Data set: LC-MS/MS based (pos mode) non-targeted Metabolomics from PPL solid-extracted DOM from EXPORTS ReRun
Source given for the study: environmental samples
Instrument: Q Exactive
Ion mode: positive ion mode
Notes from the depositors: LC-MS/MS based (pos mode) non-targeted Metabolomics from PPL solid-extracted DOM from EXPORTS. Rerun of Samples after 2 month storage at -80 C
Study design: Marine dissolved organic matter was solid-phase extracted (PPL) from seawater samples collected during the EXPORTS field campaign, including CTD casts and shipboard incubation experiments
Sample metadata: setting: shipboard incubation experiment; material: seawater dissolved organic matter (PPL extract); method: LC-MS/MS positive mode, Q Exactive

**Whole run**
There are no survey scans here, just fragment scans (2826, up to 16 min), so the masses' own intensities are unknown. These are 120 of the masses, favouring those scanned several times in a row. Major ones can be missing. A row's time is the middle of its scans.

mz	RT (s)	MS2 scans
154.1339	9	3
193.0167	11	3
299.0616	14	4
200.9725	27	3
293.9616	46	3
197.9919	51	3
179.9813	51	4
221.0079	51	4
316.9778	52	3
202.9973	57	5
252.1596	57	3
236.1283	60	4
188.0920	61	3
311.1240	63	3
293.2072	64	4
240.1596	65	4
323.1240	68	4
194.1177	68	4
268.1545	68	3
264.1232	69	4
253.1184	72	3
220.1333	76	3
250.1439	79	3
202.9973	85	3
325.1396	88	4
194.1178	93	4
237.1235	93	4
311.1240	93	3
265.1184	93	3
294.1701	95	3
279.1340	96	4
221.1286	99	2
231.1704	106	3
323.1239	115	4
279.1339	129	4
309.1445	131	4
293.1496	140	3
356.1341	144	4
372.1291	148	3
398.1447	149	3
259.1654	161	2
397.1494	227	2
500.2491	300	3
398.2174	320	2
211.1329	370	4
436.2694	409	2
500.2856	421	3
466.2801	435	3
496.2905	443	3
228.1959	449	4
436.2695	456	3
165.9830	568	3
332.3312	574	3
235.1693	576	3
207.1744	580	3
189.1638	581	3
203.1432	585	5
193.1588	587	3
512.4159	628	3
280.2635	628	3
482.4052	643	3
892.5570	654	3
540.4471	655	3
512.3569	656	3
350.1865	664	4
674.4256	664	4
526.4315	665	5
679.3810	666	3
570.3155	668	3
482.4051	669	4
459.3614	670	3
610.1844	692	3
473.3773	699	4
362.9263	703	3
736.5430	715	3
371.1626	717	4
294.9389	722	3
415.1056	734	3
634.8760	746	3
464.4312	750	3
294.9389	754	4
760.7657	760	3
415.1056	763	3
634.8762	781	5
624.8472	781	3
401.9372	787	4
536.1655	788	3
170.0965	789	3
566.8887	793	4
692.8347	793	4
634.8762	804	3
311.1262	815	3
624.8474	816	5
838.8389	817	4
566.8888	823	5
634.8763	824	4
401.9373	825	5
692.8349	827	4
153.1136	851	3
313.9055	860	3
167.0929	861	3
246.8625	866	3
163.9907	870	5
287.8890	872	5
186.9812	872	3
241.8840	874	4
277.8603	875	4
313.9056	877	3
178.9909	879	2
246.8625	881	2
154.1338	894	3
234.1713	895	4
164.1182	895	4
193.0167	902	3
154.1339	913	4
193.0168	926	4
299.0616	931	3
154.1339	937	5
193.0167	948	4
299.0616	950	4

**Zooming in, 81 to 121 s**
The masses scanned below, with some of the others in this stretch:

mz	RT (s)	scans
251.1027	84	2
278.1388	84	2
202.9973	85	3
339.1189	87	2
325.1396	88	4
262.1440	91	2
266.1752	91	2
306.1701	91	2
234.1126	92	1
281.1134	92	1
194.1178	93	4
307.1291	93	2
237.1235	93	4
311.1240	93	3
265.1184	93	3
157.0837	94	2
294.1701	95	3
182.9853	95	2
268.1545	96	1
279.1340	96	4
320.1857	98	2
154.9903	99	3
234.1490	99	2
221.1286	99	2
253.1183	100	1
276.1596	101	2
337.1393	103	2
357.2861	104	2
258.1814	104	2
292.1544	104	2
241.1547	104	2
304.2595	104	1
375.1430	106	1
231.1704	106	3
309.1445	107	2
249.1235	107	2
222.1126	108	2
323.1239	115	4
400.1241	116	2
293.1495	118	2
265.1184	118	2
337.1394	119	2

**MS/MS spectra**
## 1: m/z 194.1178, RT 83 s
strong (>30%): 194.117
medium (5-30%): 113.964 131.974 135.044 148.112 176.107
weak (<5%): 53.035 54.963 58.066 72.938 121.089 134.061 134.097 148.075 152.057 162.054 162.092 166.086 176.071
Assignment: Ion C11H16NO2+, likely [M+H]+ of C11H15NO2; structure open.
Peak assignments: 58.066: C3H8N+; 121.089: C8H11N+•; 134.061: C8H8NO+ (C3H8O lost); 134.097: C9H12N+ (C2H4O2 lost); 135.044: C8H7O2+ (C3H9N lost); 148.075: C9H10NO+ (C2H6O lost); 148.112: C10H14N+ (CH2O2 lost); 162.092: C10H12NO+ (CH4O lost); 166.086: C9H12NO2+ (C2H4 lost); 176.107: C11H14NO+ (H2O lost); 194.117: C11H16NO2+ (precursor)

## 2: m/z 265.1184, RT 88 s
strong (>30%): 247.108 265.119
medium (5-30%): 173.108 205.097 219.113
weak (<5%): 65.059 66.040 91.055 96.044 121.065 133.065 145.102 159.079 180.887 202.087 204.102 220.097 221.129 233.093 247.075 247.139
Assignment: Composition C13H17N2O4+; not identified further.
Peak assignments: 91.055: C7H7+; 96.044: C5H6NO+; 121.065: C8H9O+; 133.065: C9H9O+; 145.102: C11H13+; 173.108: C11H13N2+ (C2H4O4 lost); 202.087: C12H12NO2+ (CH5NO2 lost); 204.102: C12H14NO2+ (CH3NO2 lost); 205.097: C11H13N2O2+ (C2H4O2 lost); 219.113: C12H15N2O2+ (CH2O2 lost); 220.097: C12H14NO3+ (CH3NO lost); 221.129: C12H17N2O2+ (CO2 lost); 233.093: C12H13N2O3+ (CH4O lost); 247.108: C13H15N2O3+ (H2O lost); 265.119: C13H17N2O4+ (precursor)

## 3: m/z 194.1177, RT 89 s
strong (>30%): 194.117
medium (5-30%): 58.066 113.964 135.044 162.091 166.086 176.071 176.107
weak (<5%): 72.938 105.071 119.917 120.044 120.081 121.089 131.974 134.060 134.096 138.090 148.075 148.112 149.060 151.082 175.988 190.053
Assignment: Composition C11H16NO2+; not identified further.
Peak assignments: 58.066: C3H8N+; 105.071: C8H9+ (C3H7NO2 lost); 120.044: C7H6NO+ (C4H10O lost); 120.081: C8H10N+ (C3H6O2 lost); 121.089: C8H11N+•; 134.060: C8H8NO+ (C3H8O lost); 134.096: C9H12N+ (C2H4O2 lost); 135.044: C8H7O2+ (C3H9N lost); 148.075: C9H10NO+ (C2H6O lost); 148.112: C10H14N+ (CH2O2 lost); 149.060: C9H9O2+ (C2H7N lost); 162.091: C10H12NO+ (CH4O lost); 166.086: C9H12NO2+ (C2H4 lost); 176.107: C11H14NO+ (H2O lost); 194.117: C11H16NO2+ (precursor)

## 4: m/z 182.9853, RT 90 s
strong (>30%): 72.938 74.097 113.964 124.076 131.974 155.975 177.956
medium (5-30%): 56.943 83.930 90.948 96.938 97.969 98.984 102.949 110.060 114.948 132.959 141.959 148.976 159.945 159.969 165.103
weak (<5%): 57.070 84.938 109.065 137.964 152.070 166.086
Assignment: Likely inorganic or metal-containing ion.

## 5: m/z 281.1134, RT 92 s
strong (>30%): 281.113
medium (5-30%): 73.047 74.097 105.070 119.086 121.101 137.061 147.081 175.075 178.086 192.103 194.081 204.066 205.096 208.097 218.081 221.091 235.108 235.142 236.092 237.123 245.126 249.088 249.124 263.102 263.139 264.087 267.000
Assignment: Ion formula probably C13H17N2O5+.
Peak assignments: 74.097: C4H12N+; 105.070: C8H9+; 119.086: C9H11+; 121.101: C9H13+; 137.061: C8H9O2+; 147.081: C10H11O+; 178.086: C10H12NO2+; 192.103: C11H14NO2+ (C2H3NO3 lost); 194.081: C10H12NO3+ (C3H5NO2 lost); 204.066: C11H10NO3+ (C2H7NO2 lost); 208.097: C11H14NO3+ (C2H3NO2 lost); 218.081: C12H12NO3+ (CH5NO2 lost); 235.108: C12H15N2O3+ (CH2O2 lost); 236.092: C12H14NO4+ (CH3NO lost); 237.123: C12H17N2O3+ (CO2 lost); 249.088: C12H13N2O4+ (CH4O lost); 264.087: C13H14NO5+ (NH3 lost); 281.113: C13H17N2O5+ (precursor)

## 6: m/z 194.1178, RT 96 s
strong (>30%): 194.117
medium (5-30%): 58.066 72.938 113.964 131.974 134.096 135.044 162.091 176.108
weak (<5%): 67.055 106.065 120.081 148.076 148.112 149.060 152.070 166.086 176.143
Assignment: Composition C11H16NO2+; not identified further. Possibly formed in the source.
Peak assignments: 58.066: C3H8N+; 67.055: C5H7+; 106.065: C7H8N+ (C4H8O2 lost); 120.081: C8H10N+ (C3H6O2 lost); 134.096: C9H12N+ (C2H4O2 lost); 135.044: C8H7O2+ (C3H9N lost); 148.076: C9H10NO+ (C2H6O lost); 148.112: C10H14N+ (CH2O2 lost); 149.060: C9H9O2+ (C2H7N lost); 152.070: C8H10NO2+ (C3H6 lost); 162.091: C10H12NO+ (CH4O lost); 166.086: C9H12NO2+ (C2H4 lost); 176.108: C11H14NO+ (H2O lost); 194.117: C11H16NO2+ (precursor)

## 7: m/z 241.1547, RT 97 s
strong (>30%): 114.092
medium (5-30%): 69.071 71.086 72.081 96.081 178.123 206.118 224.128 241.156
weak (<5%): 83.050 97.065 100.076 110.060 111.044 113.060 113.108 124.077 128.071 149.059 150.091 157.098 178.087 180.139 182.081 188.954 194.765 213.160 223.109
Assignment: Composition C12H21N2O3+; not identified further.
Peak assignments: 69.071: C5H9+; 71.086: C5H11+; 72.081: C4H10N+; 96.081: C6H10N+; 97.065: C6H9O+; 111.044: C6H7O2+; 114.092: C6H12NO+; 128.071: C6H10NO2+; 178.123: C11H16NO+ (CH5NO2 lost); 206.118: C12H16NO2+ (H2O + NH3 lost); 224.128: C12H18NO3+ (NH3 lost); 241.156: C12H21N2O3+ (precursor)

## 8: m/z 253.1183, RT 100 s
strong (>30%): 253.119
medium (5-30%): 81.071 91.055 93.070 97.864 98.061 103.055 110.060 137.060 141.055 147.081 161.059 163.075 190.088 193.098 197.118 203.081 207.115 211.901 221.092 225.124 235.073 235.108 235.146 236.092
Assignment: Composition C12H17N2O4+; not identified further.
Peak assignments: 81.071: C6H9+; 91.055: C7H7+; 93.070: C7H9+; 98.061: C5H8NO+; 103.055: C8H7+; 110.060: C6H8NO+; 137.060: C8H9O2+; 141.055: C7H9O3+; 147.081: C10H11O+; 161.059: C10H9O2+ (C2H8N2O2 lost); 163.075: C10H11O2+ (C2H6N2O2 lost); 190.088: C11H12NO2+ (CH5NO2 lost); 193.098: C10H13N2O2+ (C2H4O2 lost); 197.118: C11H17O3+ (CN2O lost); 221.092: C11H13N2O3+ (CH4O lost); 225.124: C11H17N2O3+ (CO lost); 235.108: C12H15N2O3+ (H2O lost); 236.092: C12H14NO4+ (NH3 lost); 253.119: C12H17N2O4+ (precursor)
Possible structures for C12H16N2O4 [M+H]+ (probability): 9% 3-ethyl-2,5-pyrazinedipropanoic acid, CCc1nc(CCC(=O)O)cnc1CCC(=O)O; 5% NC(CC(=O)NCCc1ccc(O)cc1)C(=O)O; 86% other

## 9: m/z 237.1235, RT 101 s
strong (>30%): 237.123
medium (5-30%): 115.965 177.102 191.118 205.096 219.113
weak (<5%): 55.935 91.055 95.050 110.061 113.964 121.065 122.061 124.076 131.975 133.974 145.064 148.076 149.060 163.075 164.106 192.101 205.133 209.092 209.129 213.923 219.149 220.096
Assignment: Composition C12H17N2O3+; not identified further.
Peak assignments: 91.055: C7H7+; 95.050: C6H7O+; 110.061: C6H8NO+; 121.065: C8H9O+; 122.061: C7H8NO+; 124.076: C7H10NO+; 145.064: C10H9O+ (C2H8N2O2 lost); 148.076: C9H10NO+ (C3H7NO2 lost); 149.060: C9H9O2+ (C3H8N2O lost); 177.102: C10H13N2O+ (C2H4O2 lost); 191.118: C11H15N2O+ (CH2O2 lost); 209.092: C10H13N2O3+ (C2H4 lost); 209.129: C11H17N2O2+ (CO lost); 219.113: C12H15N2O2+ (H2O lost); 237.123: C12H17N2O3+ (precursor)

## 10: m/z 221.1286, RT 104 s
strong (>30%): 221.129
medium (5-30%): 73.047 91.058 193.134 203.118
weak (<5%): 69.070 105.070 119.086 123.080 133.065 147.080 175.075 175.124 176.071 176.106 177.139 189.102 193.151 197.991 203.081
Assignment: Composition C12H17N2O2+; not identified further.
Peak assignments: 69.070: C5H9+; 105.070: C8H9+; 119.086: C9H11+; 123.080: C8H11O+ (C4H6N2O lost); 133.065: C9H9O+ (C3H8N2O lost); 147.080: C10H11O+ (C2H6N2O lost); 175.124: C11H15N2+ (CH2O2 lost); 176.071: C10H10NO2+ (C2H7N lost); 177.139: C11H17N2+ (CO2 lost); 189.102: C11H13N2O+ (CH4O lost); 193.134: C11H17N2O+ (CO lost); 203.118: C12H15N2O+ (H2O lost); 221.129: C12H17N2O2+ (precursor)

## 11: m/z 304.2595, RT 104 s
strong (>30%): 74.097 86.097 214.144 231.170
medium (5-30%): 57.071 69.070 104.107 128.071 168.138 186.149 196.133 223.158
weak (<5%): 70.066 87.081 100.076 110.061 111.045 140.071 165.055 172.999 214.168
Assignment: Ion formula probably C15H34N3O3+. A better scan would help confirm this.
Peak assignments: 57.071: C4H9+; 69.070: C5H9+; 74.097: C4H12N+; 86.097: C5H12N+; 87.081: C5H11O+; 100.076: C5H10NO+; 104.107: C5H14NO+; 111.045: C6H7O2+; 128.071: C6H10NO2+; 140.071: C7H10NO2+; 186.149: C10H20NO2+; 231.170: C11H23N2O3+ (C4H11N lost)

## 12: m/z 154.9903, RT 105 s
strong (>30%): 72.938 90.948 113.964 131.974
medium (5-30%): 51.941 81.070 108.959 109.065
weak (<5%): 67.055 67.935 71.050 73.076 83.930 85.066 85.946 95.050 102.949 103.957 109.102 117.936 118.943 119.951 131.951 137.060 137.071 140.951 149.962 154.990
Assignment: Likely inorganic or metal-containing ion.

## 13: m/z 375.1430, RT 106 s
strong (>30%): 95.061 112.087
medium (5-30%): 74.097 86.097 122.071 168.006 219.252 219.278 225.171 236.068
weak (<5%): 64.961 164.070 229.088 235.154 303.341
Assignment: By mass alone: 122.071 C6H8N3+, 112.087 C5H10N3+, 95.061 C5H7N2+, 86.097 C5H12N+, 74.097 C4H12N+. No confident formula. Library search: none.

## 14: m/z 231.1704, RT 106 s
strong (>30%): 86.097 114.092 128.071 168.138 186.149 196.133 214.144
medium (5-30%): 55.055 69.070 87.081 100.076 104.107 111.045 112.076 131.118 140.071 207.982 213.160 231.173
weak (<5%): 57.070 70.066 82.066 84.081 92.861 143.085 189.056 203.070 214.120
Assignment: Composition C11H23N2O3+; not identified further.
Peak assignments: 55.055: C4H7+; 69.070: C5H9+; 82.066: C5H8N+; 86.097: C5H12N+; 87.081: C5H11O+; 100.076: C5H10NO+; 104.107: C5H14NO+; 111.045: C6H7O2+; 112.076: C6H10NO+; 114.092: C6H12NO+; 128.071: C6H10NO2+; 131.118: C6H15N2O+; 168.138: C10H18NO+ (CH5NO2 lost); 186.149: C10H20NO2+ (CH3NO lost); 196.133: C11H18NO2+ (H2O + NH3 lost); 213.160: C11H21N2O2+ (H2O lost); 214.144: C11H20NO3+ (NH3 lost); 231.173: C11H23N2O3+ (precursor)

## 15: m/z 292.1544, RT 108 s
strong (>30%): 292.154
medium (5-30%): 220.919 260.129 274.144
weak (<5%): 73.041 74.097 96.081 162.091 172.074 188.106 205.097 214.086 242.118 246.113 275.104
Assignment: Ion C16H22NO4+, likely [M+H]+ of C16H21NO4; structure open.
Peak assignments: 74.097: C4H12N+; 96.081: C6H10N+; 162.091: C10H12NO+; 242.118: C15H16NO2+; 246.113: C14H16NO3+ (C2H6O lost); 260.129: C15H18NO3+ (CH4O lost); 274.144: C16H20NO3+ (H2O lost); 292.154: C16H22NO4+ (precursor)
Possible structures for C16H21NO4 [M+H]+ (probability): 17% CCOC(=O)c1cc(C=CC(C)=CC(=O)OC)n(C)c1C; 6% C=CCN1C(=O)C(C(=O)OC)=C2CC3(O)CCC(C3)C21C; 4% COCCCCN1C(=O)C(C)(C)c2ccc(C(=O)O)cc21; 73% other

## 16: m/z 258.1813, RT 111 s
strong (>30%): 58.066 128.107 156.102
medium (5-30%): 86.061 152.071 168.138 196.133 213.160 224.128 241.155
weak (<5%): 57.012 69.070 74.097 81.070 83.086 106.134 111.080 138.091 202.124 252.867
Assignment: Composition C12H24N3O3+; not identified further. Likely class: Carboxylic acids and derivatives.
Peak assignments: 58.066: C3H8N+; 83.086: C6H11+; 86.061: C4H8NO+; 128.107: C7H14NO+; 138.091: C8H12NO+; 156.102: C8H14NO2+; 168.138: C10H18NO+ (C2H6N2O2 lost); 196.133: C11H18NO2+ (CH6N2O lost); 213.160: C11H21N2O2+ (CH3NO lost); 241.155: C12H21N2O3+ (NH3 lost)

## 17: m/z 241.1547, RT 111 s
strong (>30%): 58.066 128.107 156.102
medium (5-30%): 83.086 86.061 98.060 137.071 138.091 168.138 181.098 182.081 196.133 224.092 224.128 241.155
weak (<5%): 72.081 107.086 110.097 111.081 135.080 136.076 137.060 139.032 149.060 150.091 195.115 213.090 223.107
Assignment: Ion C12H21N2O3+, likely [M+H]+ of C12H20N2O3; structure open.
Peak assignments: 58.066: C3H8N+; 83.086: C6H11+; 86.061: C4H8NO+; 98.060: C5H8NO+; 111.081: C7H11O+; 128.107: C7H14NO+; 137.071: C7H9N2O+; 138.091: C8H12NO+; 156.102: C8H14NO2+ (C4H7NO lost); 168.138: C10H18NO+ (C2H3NO2 lost); 181.098: C9H13N2O2+ (C3H8O lost); 182.081: C9H12NO3+ (C3H9N lost); 196.133: C11H18NO2+ (CH3NO lost); 241.155: C12H21N2O3+ (precursor)

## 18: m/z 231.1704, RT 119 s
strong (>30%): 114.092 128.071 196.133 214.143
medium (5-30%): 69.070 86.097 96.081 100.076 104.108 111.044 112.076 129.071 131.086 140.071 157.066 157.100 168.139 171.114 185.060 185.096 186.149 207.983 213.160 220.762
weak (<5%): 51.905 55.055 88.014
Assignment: Composition C11H23N2O3+; not identified further.
Peak assignments: 55.055: C4H7+; 69.070: C5H9+; 86.097: C5H12N+; 96.081: C6H10N+; 100.076: C5H10NO+; 104.108: C5H14NO+; 111.044: C6H7O2+; 112.076: C6H10NO+; 114.092: C6H12NO+; 128.071: C6H10NO2+; 131.086: C10H11+; 168.139: C10H18NO+ (CH5NO2 lost); 171.114: C8H15N2O2+ (C3H8O lost); 186.149: C10H20NO2+ (CH3NO lost); 196.133: C11H18NO2+ (H2O + NH3 lost); 213.160: C11H21N2O2+ (H2O lost); 214.143: C11H20NO3+ (NH3 lost)
Possible structures for C11H22N2O3 [M+H]+ (probability): 17% 6-(5-hydroxypentanoylamino)hexanamide, NC(=O)CCCCCNC(=O)CCCCO; 83% other

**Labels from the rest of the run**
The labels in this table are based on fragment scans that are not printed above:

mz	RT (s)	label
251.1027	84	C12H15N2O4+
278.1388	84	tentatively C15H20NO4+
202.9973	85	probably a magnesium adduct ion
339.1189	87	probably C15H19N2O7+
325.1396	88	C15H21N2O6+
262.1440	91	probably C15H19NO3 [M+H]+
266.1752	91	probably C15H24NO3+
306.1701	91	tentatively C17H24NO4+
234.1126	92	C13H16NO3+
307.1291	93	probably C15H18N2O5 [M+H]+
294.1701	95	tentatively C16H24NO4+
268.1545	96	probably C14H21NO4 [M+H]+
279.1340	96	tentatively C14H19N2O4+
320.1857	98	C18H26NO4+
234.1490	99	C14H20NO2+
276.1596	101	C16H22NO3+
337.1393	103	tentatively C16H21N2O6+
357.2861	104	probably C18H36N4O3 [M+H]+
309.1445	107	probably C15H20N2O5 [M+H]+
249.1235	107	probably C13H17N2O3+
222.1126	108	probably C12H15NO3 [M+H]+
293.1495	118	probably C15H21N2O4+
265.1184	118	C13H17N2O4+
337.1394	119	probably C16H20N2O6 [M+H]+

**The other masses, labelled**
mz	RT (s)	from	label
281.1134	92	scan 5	tentatively C13H17N2O5+
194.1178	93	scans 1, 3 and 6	probably C11H15NO2 [M+H]+
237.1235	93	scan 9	C12H17N2O3+
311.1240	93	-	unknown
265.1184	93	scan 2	C13H17N2O4+
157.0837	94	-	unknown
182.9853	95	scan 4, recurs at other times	probably an inorganic or metal-containing ion (perhaps background, or a peak's tail)
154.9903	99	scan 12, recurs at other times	probably an inorganic or metal-containing ion (perhaps background, or a peak's tail)
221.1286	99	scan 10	C12H17N2O2+
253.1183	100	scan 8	C12H17N2O4+
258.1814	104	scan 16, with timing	probably [M+NH4]+ of the molecule that gives 241.1547 (C12H20N2O3)
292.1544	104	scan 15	probably C16H21NO4 [M+H]+
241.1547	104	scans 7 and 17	probably C12H20N2O3 [M+H]+
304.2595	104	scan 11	tentatively C15H34N3O3+
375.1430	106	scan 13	unknown
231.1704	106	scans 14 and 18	C11H23N2O3+
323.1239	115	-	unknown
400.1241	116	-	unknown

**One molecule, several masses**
- At 104 s, 2 masses probably come from one molecule, C12H20N2O3: 241.1547 [M+H]+ and 258.1814 [M+NH4]+.